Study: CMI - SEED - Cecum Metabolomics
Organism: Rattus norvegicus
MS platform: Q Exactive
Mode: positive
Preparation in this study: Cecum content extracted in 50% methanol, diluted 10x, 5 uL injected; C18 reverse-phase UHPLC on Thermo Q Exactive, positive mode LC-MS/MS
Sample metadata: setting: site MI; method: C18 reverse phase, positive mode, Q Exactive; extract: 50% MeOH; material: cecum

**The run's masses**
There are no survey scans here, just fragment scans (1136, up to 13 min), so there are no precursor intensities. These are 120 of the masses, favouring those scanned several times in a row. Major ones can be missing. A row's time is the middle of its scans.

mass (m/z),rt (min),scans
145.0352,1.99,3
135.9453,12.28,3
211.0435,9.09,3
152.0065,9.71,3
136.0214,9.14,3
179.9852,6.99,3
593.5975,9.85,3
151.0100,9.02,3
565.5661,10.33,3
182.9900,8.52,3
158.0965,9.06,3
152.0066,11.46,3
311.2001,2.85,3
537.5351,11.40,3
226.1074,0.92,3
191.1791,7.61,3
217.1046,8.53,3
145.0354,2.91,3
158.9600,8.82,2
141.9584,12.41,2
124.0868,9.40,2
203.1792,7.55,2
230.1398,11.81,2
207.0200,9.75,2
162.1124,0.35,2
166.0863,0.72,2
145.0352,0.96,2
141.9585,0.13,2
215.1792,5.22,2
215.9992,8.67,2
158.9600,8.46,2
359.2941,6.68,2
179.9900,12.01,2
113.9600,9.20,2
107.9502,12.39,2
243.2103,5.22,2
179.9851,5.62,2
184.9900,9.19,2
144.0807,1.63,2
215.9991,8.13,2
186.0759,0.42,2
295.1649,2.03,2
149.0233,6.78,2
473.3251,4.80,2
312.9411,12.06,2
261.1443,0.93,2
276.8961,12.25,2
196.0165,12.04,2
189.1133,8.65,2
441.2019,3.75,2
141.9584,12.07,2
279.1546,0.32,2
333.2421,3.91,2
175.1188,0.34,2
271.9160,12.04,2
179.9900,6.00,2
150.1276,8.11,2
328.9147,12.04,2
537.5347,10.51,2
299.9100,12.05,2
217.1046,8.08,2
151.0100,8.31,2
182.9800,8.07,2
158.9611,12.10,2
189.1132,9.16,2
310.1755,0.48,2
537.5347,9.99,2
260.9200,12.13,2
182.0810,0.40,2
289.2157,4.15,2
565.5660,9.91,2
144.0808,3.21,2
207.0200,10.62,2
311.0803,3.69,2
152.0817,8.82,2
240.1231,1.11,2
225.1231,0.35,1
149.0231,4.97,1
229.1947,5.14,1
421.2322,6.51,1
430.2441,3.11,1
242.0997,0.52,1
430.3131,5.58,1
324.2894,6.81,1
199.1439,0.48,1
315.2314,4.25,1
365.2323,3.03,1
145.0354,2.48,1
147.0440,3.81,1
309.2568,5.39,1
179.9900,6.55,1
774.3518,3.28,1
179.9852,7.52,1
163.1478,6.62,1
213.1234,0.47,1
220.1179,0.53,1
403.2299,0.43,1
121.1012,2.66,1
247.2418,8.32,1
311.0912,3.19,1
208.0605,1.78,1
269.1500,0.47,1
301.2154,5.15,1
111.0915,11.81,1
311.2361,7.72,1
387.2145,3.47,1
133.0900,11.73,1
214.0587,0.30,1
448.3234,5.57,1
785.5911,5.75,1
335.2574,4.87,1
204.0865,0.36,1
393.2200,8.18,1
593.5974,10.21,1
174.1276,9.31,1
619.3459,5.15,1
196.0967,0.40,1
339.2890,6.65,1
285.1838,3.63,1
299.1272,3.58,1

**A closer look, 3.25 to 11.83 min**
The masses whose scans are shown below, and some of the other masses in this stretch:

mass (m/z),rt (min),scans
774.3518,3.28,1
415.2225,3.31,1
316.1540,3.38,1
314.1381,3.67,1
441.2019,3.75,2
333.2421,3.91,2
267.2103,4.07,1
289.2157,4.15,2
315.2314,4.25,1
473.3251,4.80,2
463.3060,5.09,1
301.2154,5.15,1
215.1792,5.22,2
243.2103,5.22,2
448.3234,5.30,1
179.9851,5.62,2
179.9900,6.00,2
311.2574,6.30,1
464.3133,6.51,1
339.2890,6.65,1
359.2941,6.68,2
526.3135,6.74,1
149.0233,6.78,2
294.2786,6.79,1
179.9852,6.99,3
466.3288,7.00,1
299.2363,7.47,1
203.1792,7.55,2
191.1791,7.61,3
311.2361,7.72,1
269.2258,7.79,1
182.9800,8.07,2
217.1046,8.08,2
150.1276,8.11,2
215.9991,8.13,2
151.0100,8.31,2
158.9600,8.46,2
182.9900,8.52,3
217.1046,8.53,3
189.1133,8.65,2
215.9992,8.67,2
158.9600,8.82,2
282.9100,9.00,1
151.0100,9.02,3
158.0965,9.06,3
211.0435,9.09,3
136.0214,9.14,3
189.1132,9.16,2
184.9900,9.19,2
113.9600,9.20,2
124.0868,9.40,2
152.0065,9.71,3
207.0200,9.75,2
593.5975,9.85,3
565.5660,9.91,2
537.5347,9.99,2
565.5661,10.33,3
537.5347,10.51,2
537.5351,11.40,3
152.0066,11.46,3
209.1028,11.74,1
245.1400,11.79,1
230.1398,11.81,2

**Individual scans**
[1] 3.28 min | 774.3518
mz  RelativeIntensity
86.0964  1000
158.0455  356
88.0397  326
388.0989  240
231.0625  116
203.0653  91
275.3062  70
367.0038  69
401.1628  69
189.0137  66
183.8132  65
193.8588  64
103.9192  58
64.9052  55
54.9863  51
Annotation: Fragments with one fitting formula: 88.0397 C3H6NO2+, 86.0964 C5H12N+. Possible markers: 86.0964 (leucine or isoleucine immonium). Formula: undetermined. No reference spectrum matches.

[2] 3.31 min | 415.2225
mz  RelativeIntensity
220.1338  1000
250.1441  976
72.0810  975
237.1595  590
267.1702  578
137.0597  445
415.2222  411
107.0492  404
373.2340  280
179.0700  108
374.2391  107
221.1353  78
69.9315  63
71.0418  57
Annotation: Ion C23H31N2O5+, likely [M+H]+ of C23H30N2O5; structure open. Estimated probability 0.98. Class: Phenols.
Peaks: m/z 415.2222 precursor; m/z 267.1702 C14H23N2O3+; m/z 250.1441 C14H20NO3+; m/z 237.1595 C13H21N2O2+; m/z 220.1338 C13H18NO2+; m/z 179.0700 C10H11O3+; m/z 137.0597 C8H9O2+; m/z 107.0492 C7H7O+; m/z 72.0810 C4H10N+
Structure candidates for C23H30N2O5 [M+H]+, most likely first: COc1cc(CCC(=O)NCCCCNC(=O)CCc2ccc(O)cc2)ccc1O (in silico): 21%; something else: 79%

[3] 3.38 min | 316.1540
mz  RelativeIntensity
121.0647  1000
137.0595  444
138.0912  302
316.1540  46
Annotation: Ion C18H22NO4+, likely [M+H]+ of C18H21NO4; structure open. Estimated probability 0.99. Class: Phenols.
Peaks: m/z 316.1540 precursor; m/z 138.0912 C8H12NO+; m/z 137.0595 C8H9O2+; m/z 121.0647 C8H9O+
Structure candidates for C18H21NO4 [M+H]+, most likely first: n-dihydroferuloyltyramine, COc1cc(CCC(=O)NCCc2ccc(O)cc2)ccc1O: 46%; something else: 54%

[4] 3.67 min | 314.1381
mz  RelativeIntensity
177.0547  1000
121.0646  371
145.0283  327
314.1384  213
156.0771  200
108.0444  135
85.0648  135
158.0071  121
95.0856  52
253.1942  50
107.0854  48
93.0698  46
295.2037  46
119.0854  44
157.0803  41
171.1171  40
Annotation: Likely feruloyltyramine, COc1cc(C=CC(=O)NCCc2ccc(O)cc2)ccc1O (C18H19NO4, [M+H]+). Estimated probability 0.79. Class: Phenols.
Peaks: m/z 314.1384 precursor; m/z 177.0547 C10H9O3+ feruloyl acylium; m/z 171.1171 C13H15+; m/z 145.0283 C9H5O2+; m/z 121.0646 C8H9O+; m/z 119.0854 C9H11+; m/z 108.0444 C6H6NO+; m/z 107.0854 C8H11+; m/z 95.0856 C7H11+; m/z 93.0698 C7H9+; m/z 85.0648 C5H9O+
Structure candidates for C18H19NO4 [M+H]+, most likely first: feruloyltyramine, COc1cc(C=CC(=O)NCCc2ccc(O)cc2)ccc1O: 79%; something else: 21%

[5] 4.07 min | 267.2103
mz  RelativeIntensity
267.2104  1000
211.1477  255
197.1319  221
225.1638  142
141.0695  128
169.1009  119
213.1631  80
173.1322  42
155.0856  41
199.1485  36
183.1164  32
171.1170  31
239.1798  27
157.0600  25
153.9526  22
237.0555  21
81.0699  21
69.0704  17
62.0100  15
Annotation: The ion is C20H27+. Estimated probability 1.00.
Peaks: m/z 267.2104 precursor; m/z 239.1798 C18H23+ (C2H4 lost); m/z 225.1638 C17H21+ (C3H6 lost); m/z 213.1631 C16H21+ (C4H6 lost); m/z 211.1477 C16H19+ (C4H8 lost); m/z 199.1485 C15H19+ (C5H8 lost); m/z 197.1319 C15H17+ (C5H10 lost); m/z 183.1164 C14H15+ (C6H12 lost); m/z 173.1322 C13H17+ (C7H10 lost); m/z 171.1170 C13H15+ (C7H12 lost); m/z 169.1009 C13H13+ (C7H14 lost); m/z 155.0856 C12H11+; m/z 141.0695 C11H9+; m/z 81.0699 C6H9+; m/z 69.0704 C5H9+

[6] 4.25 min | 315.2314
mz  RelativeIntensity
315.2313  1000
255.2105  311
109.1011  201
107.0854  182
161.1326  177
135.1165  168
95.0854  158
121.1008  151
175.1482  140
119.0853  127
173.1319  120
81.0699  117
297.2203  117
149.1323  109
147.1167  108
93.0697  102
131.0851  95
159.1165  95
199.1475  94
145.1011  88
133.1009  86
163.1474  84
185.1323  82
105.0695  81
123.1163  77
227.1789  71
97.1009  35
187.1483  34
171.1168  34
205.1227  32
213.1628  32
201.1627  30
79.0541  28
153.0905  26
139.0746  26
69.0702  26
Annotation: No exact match. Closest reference: Androsterone, CC12CCC3C(CCC4CC(O)CCC43C)C1CCC2=O ([M+H-H2O]+ 273.2213), shifted by +42.0106 (+C2H2O). 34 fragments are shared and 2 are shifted. Ion formula C21H31O2+. Likely change: an acetyl group added. The scaffold is a hypothesis.
Peaks: m/z 315.2313 precursor; m/z 297.2203 C21H29O+ (H2O lost); m/z 255.2105 C19H27+ (C2H4O2 lost); m/z 227.1789 C17H23+ (C4H8O2 lost); m/z 213.1628 C16H21+; m/z 205.1227 C13H17O2+; m/z 201.1627 C15H21+; m/z 199.1475 C15H19+; m/z 187.1483 C14H19+; m/z 185.1323 C14H17+; m/z 175.1482 C13H19+; m/z 173.1319 C13H17+; m/z 171.1168 C13H15+; m/z 163.1474 C12H19+; m/z 161.1326 C12H17+; m/z 159.1165 C12H15+; m/z 149.1323 C11H17+; m/z 147.1167 C11H15+; m/z 145.1011 C11H13+; m/z 139.0746 C8H11O2+; m/z 135.1165 C10H15+; m/z 133.1009 C10H13+; m/z 131.0851 C10H11+; m/z 123.1163 C9H15+; m/z 121.1008 C9H13+; m/z 119.0853 C9H11+; m/z 109.1011 C8H13+; m/z 107.0854 C8H11+; m/z 105.0695 C8H9+; m/z 95.0854 C7H11+; m/z 93.0697 C7H9+; m/z 81.0699 C6H9+; m/z 79.0541 C6H7+; m/z 69.0702 C5H9+

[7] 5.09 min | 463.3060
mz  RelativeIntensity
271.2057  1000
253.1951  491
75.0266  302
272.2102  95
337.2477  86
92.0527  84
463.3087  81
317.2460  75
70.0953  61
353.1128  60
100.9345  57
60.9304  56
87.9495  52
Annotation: Ion C27H43O6+, likely [M+H]+ of C27H42O6; structure open. A better scan would help confirm this. Estimated probability 0.74.
Peaks: m/z 463.3087 precursor; m/z 271.2057 C19H27O+; m/z 253.1951 C19H25+

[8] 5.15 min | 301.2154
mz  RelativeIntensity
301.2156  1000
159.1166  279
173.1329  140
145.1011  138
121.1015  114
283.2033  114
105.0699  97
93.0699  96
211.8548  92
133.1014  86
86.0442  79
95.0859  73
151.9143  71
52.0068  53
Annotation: The ion is C20H29O2+. Estimated probability 0.98.
Peaks: m/z 301.2156 precursor; m/z 173.1329 C13H17+; m/z 159.1166 C12H15+; m/z 145.1011 C11H13+; m/z 133.1014 C10H13+; m/z 121.1015 C9H13+; m/z 105.0699 C8H9+; m/z 95.0859 C7H11+; m/z 93.0699 C7H9+

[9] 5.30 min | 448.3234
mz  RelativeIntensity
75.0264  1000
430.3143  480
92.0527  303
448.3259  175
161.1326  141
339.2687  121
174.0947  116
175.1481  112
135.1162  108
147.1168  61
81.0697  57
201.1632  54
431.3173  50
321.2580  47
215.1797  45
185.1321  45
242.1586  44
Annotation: Tentative composition C27H46NO2S+. Estimated probability 0.84.
Peaks: m/z 448.3259 precursor; m/z 430.3143 C27H44NOS+ (H2O lost); m/z 339.2687 C24H35O+; m/z 321.2580 C24H33+; m/z 215.1797 C16H23+; m/z 201.1632 C15H21+; m/z 185.1321 C14H17+; m/z 175.1481 C13H19+; m/z 174.0947 C8H16NOS+; m/z 161.1326 C12H17+; m/z 147.1168 C11H15+; m/z 135.1162 C10H15+; m/z 92.0527 C3H10NS+; m/z 81.0697 C6H9+; m/z 75.0264 C3H7S+

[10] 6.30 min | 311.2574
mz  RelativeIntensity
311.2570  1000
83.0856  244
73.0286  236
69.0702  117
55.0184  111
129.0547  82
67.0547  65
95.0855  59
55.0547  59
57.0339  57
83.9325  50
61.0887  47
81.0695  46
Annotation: The ion is C19H35O3+. Estimated probability 0.99.
Peaks: m/z 311.2570 precursor; m/z 129.0547 C6H9O3+; m/z 95.0855 C7H11+; m/z 83.0856 C6H11+; m/z 81.0695 C6H9+; m/z 73.0286 C3H5O2+; m/z 69.0702 C5H9+; m/z 67.0547 C5H7+; m/z 57.0339 C3H5O+; m/z 55.0547 C4H7+; m/z 55.0184 C3H3O+

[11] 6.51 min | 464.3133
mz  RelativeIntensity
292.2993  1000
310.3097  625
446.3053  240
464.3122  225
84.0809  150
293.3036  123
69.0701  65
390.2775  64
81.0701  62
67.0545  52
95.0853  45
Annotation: Ion C23H47NO6P+, likely [M+H]+ of C23H46NO6P; structure open. Estimated probability 0.97. Class: Glycerophospholipids.
Peaks: m/z 464.3122 precursor; m/z 390.2775 C20H41NO4P+ (C3H6O2 lost); m/z 310.3097 C20H40NO+; m/z 292.2993 C20H38N+; m/z 95.0853 C7H11+; m/z 84.0809 C5H10N+; m/z 81.0701 C6H9+; m/z 69.0701 C5H9+; m/z 67.0545 C5H7+
Structure candidates for C23H46NO6P [M+H]+, most likely first: CCCCCC=CCC=CCCCCCCCCNCCOP(=O)(O)OCC(O)CO (in silico): 13%; something else: 87%

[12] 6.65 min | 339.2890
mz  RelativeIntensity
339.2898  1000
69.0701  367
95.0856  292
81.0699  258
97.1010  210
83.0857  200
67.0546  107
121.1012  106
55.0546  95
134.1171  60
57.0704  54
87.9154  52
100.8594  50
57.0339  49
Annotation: The ion is C21H39O3+. Estimated probability 1.00.
Peaks: m/z 339.2898 precursor; m/z 121.1012 C9H13+; m/z 97.1010 C7H13+; m/z 95.0856 C7H11+; m/z 83.0857 C6H11+; m/z 81.0699 C6H9+; m/z 69.0701 C5H9+; m/z 67.0546 C5H7+; m/z 57.0704 C4H9+; m/z 57.0339 C3H5O+; m/z 55.0546 C4H7+

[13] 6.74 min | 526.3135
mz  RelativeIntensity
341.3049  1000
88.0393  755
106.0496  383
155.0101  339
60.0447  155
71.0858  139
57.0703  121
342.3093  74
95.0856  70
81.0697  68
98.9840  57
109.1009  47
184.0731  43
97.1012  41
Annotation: A weak lead: LPS 18:0, C24H48NO9P, [M+H]+. Estimated probability 0.68.
Peaks: m/z 341.3049 C21H41O3+; m/z 184.0731 C5H15NO4P+; m/z 155.0101 C3H8O5P+; m/z 109.1009 C8H13+; m/z 106.0496 C3H8NO3+; m/z 98.9840 H4O4P+; m/z 97.1012 C7H13+; m/z 95.0856 C7H11+; m/z 88.0393 C3H6NO2+; m/z 81.0697 C6H9+; m/z 71.0858 C5H11+; m/z 60.0447 C2H6NO+; m/z 57.0703 C4H9+

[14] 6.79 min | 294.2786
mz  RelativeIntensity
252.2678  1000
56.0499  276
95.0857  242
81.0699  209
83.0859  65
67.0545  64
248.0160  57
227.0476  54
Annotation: Tentative composition C19H36NO+. Estimated probability 0.77.
Peaks: m/z 252.2678 C17H34N+ (C2H2O lost); m/z 95.0857 C7H11+; m/z 83.0859 C6H11+; m/z 81.0699 C6H9+; m/z 67.0545 C5H7+; m/z 56.0499 C3H6N+
Structure candidates for C19H37NO2 [M+H-H2O]+, most likely first: CCCCCCCCCCCCC=CC(O)C(C)NC(C)=O (in silico): 10%; CCCCCCCCCCCCCC=CC(O)CNC(C)=O (in silico): 4%; something else: 86%

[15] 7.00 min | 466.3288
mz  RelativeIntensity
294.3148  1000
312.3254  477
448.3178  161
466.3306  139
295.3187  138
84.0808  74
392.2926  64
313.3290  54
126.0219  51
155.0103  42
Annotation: Ion C23H49NO6P+, likely [M+H]+ of C23H48NO6P; structure open. Estimated probability 0.98. Class: Glycerophospholipids.
Peaks: m/z 466.3306 precursor; m/z 448.3178 C23H47NO5P+ (H2O lost); m/z 392.2926 C20H43NO4P+ (C3H6O2 lost); m/z 312.3254 C20H42NO+; m/z 294.3148 C20H40N+; m/z 155.0103 C3H8O5P+; m/z 84.0808 C5H10N+
Structure candidates for C23H48NO6P [M+H]+, most likely first: CCCCCCCCC=CCCCCCCCCNCCOP(=O)(O)OCC(O)CO (in silico): 15%; something else: 85%

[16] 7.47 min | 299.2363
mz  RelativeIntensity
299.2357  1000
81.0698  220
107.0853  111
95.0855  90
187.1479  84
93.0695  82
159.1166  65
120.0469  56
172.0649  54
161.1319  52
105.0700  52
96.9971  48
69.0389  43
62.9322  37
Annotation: Ion C21H31O+, likely [M+H]+ of C21H30O; structure open. Estimated probability 0.80. Class: Steroids and steroid derivatives.
Peaks: m/z 299.2357 precursor; m/z 187.1479 C14H19+; m/z 161.1319 C12H17+; m/z 159.1166 C12H15+; m/z 107.0853 C8H11+; m/z 105.0700 C8H9+; m/z 95.0855 C7H11+; m/z 93.0695 C7H9+; m/z 81.0698 C6H9+
Structure candidates for C21H32O2 [M+H-H2O]+, most likely first: 5beta-pregnan-3,20-dione, CC(=O)C1CCC2C3CCC4CC(=O)CCC4(C)C3CCC12C: 14%; something else: 86%

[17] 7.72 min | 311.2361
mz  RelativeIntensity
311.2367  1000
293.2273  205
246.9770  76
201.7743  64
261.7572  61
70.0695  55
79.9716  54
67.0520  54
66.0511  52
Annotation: Tentative composition C22H31O+.

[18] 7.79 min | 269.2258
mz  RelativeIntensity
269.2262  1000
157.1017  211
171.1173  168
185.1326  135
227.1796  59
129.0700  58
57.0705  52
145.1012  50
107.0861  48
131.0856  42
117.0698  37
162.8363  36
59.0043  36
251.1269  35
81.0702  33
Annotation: The ion is C20H29+. Estimated probability 1.00.
Peaks: m/z 269.2262 precursor; m/z 227.1796 C17H23+ (C3H6 lost); m/z 185.1326 C14H17+ (C6H12 lost); m/z 171.1173 C13H15+ (C7H14 lost); m/z 157.1017 C12H13+; m/z 145.1012 C11H13+; m/z 131.0856 C10H11+; m/z 129.0700 C10H9+; m/z 117.0698 C9H9+; m/z 107.0861 C8H11+; m/z 81.0702 C6H9+; m/z 57.0705 C4H9+
Structure candidates, most likely first: CC(C)(O)c1ccc2c(c1)CCC1C(C)(C)CCCC21C as [M+H-H2O]+: 19%; C=C(C)c1ccc2c(c1)CCC1C(C)(C)CCCC21C as [M+H]+: 5%; something else: 76%

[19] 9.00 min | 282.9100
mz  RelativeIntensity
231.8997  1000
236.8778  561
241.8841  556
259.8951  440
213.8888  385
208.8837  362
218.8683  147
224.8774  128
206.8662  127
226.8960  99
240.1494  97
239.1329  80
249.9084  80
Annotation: Likely inorganic or metal-containing ion. Estimated probability 0.80.

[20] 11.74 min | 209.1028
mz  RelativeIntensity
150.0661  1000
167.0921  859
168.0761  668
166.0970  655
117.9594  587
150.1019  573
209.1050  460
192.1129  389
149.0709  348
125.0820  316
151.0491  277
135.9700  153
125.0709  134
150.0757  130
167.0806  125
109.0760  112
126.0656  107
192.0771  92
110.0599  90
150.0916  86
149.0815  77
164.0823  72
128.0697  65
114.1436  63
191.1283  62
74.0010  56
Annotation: The ion is C9H13N4O2+. Estimated probability 0.99.
Peaks: m/z 209.1050 precursor; m/z 192.0771 C9H10N3O2+ (NH3 lost); m/z 168.0761 C7H10N3O2+ (C2H3N lost); m/z 167.0921 C7H11N4O+ (C2H2O lost); m/z 167.0806 C8H11N2O2+ (CH2N2 lost); m/z 166.0970 C8H12N3O+ (HNCO lost); m/z 164.0823 C8H10N3O+ (CH3NO lost); m/z 150.1019 C8H12N3+ (CHNO2 lost); m/z 150.0661 C7H8N3O+ (C2H5NO lost); m/z 149.0815 C7H9N4+ (C2H4O2 lost); m/z 149.0709 C8H9N2O+ (CH4N2O lost); m/z 128.0697 C6H10NO2+ (C3H3N3 lost); m/z 126.0656 C5H8N3O+ (C4H5NO lost); m/z 125.0820 C5H9N4+ (C4H4O2 lost); m/z 125.0709 C6H9N2O+ (C3H4N2O lost); m/z 110.0599 C6H8NO+ (C3H5N3O lost); m/z 109.0760 C6H9N2+

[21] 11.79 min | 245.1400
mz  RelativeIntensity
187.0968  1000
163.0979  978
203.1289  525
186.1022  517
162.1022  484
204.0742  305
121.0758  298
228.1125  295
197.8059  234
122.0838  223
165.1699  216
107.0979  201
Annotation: Mass differences fit NH3 to 228.1125, C2H2O to 203.1289. Fragments with one fitting formula: 163.0979 C8H11N4+, 162.1022 C9H12N3+, 121.0758 C7H9N2+. Formula: undetermined. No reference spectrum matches.

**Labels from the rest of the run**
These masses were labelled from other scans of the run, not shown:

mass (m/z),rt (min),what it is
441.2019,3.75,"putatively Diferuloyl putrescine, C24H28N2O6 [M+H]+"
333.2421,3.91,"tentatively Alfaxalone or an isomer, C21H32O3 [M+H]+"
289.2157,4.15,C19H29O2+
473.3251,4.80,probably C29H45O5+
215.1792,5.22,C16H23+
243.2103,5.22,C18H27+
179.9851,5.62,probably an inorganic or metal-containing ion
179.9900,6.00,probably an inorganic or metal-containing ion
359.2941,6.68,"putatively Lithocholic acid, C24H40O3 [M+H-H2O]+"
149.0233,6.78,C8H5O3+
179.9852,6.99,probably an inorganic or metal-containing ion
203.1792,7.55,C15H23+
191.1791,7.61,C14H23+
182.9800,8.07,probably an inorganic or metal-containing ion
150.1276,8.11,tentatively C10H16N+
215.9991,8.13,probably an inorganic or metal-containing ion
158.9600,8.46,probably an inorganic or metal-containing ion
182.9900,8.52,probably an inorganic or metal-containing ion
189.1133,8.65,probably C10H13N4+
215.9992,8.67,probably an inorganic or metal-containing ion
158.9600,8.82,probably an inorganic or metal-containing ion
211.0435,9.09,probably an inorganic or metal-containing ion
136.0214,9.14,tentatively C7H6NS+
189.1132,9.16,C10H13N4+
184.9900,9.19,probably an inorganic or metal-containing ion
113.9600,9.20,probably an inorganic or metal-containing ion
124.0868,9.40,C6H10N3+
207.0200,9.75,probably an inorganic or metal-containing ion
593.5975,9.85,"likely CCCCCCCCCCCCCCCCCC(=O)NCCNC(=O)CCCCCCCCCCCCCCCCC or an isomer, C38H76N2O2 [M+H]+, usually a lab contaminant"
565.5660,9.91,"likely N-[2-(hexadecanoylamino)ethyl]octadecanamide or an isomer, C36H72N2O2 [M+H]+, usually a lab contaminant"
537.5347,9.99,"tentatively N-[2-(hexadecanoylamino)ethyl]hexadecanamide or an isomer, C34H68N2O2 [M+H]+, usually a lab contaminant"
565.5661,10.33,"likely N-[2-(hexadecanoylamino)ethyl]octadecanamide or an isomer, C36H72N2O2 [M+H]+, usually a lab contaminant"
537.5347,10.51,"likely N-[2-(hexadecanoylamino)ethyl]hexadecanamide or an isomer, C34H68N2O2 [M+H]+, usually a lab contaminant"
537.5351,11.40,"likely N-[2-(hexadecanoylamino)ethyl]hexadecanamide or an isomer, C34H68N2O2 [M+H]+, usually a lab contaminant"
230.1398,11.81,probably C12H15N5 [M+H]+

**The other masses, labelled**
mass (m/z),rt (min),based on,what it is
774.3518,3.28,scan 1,unlabelled
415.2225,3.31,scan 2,probably C23H30N2O5 [M+H]+
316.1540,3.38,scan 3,probably C18H21NO4 [M+H]+
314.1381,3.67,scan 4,"likely feruloyltyramine, C18H19NO4 [M+H]+"
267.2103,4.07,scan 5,C20H27+
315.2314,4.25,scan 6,C21H31O2+
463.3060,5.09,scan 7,probably C27H42O6 [M+H]+
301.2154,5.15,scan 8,C20H29O2+
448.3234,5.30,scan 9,tentatively C27H46NO2S+
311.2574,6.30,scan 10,C19H35O3+
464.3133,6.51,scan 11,probably C23H46NO6P [M+H]+
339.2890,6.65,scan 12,C21H39O3+
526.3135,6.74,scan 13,"tentatively LPS 18:0, C24H48NO9P [M+H]+"
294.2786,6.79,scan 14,tentatively C19H36NO+
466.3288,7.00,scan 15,probably C23H48NO6P [M+H]+
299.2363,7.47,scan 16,probably C21H30O [M+H]+
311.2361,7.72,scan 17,tentatively C22H31O+
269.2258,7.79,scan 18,C20H29+
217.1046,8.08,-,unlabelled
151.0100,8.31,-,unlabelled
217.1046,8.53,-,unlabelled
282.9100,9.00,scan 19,probably an inorganic or metal-containing ion
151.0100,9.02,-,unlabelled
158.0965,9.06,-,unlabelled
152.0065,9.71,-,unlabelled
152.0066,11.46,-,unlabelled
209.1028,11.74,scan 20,C9H13N4O2+
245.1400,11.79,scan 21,unlabelled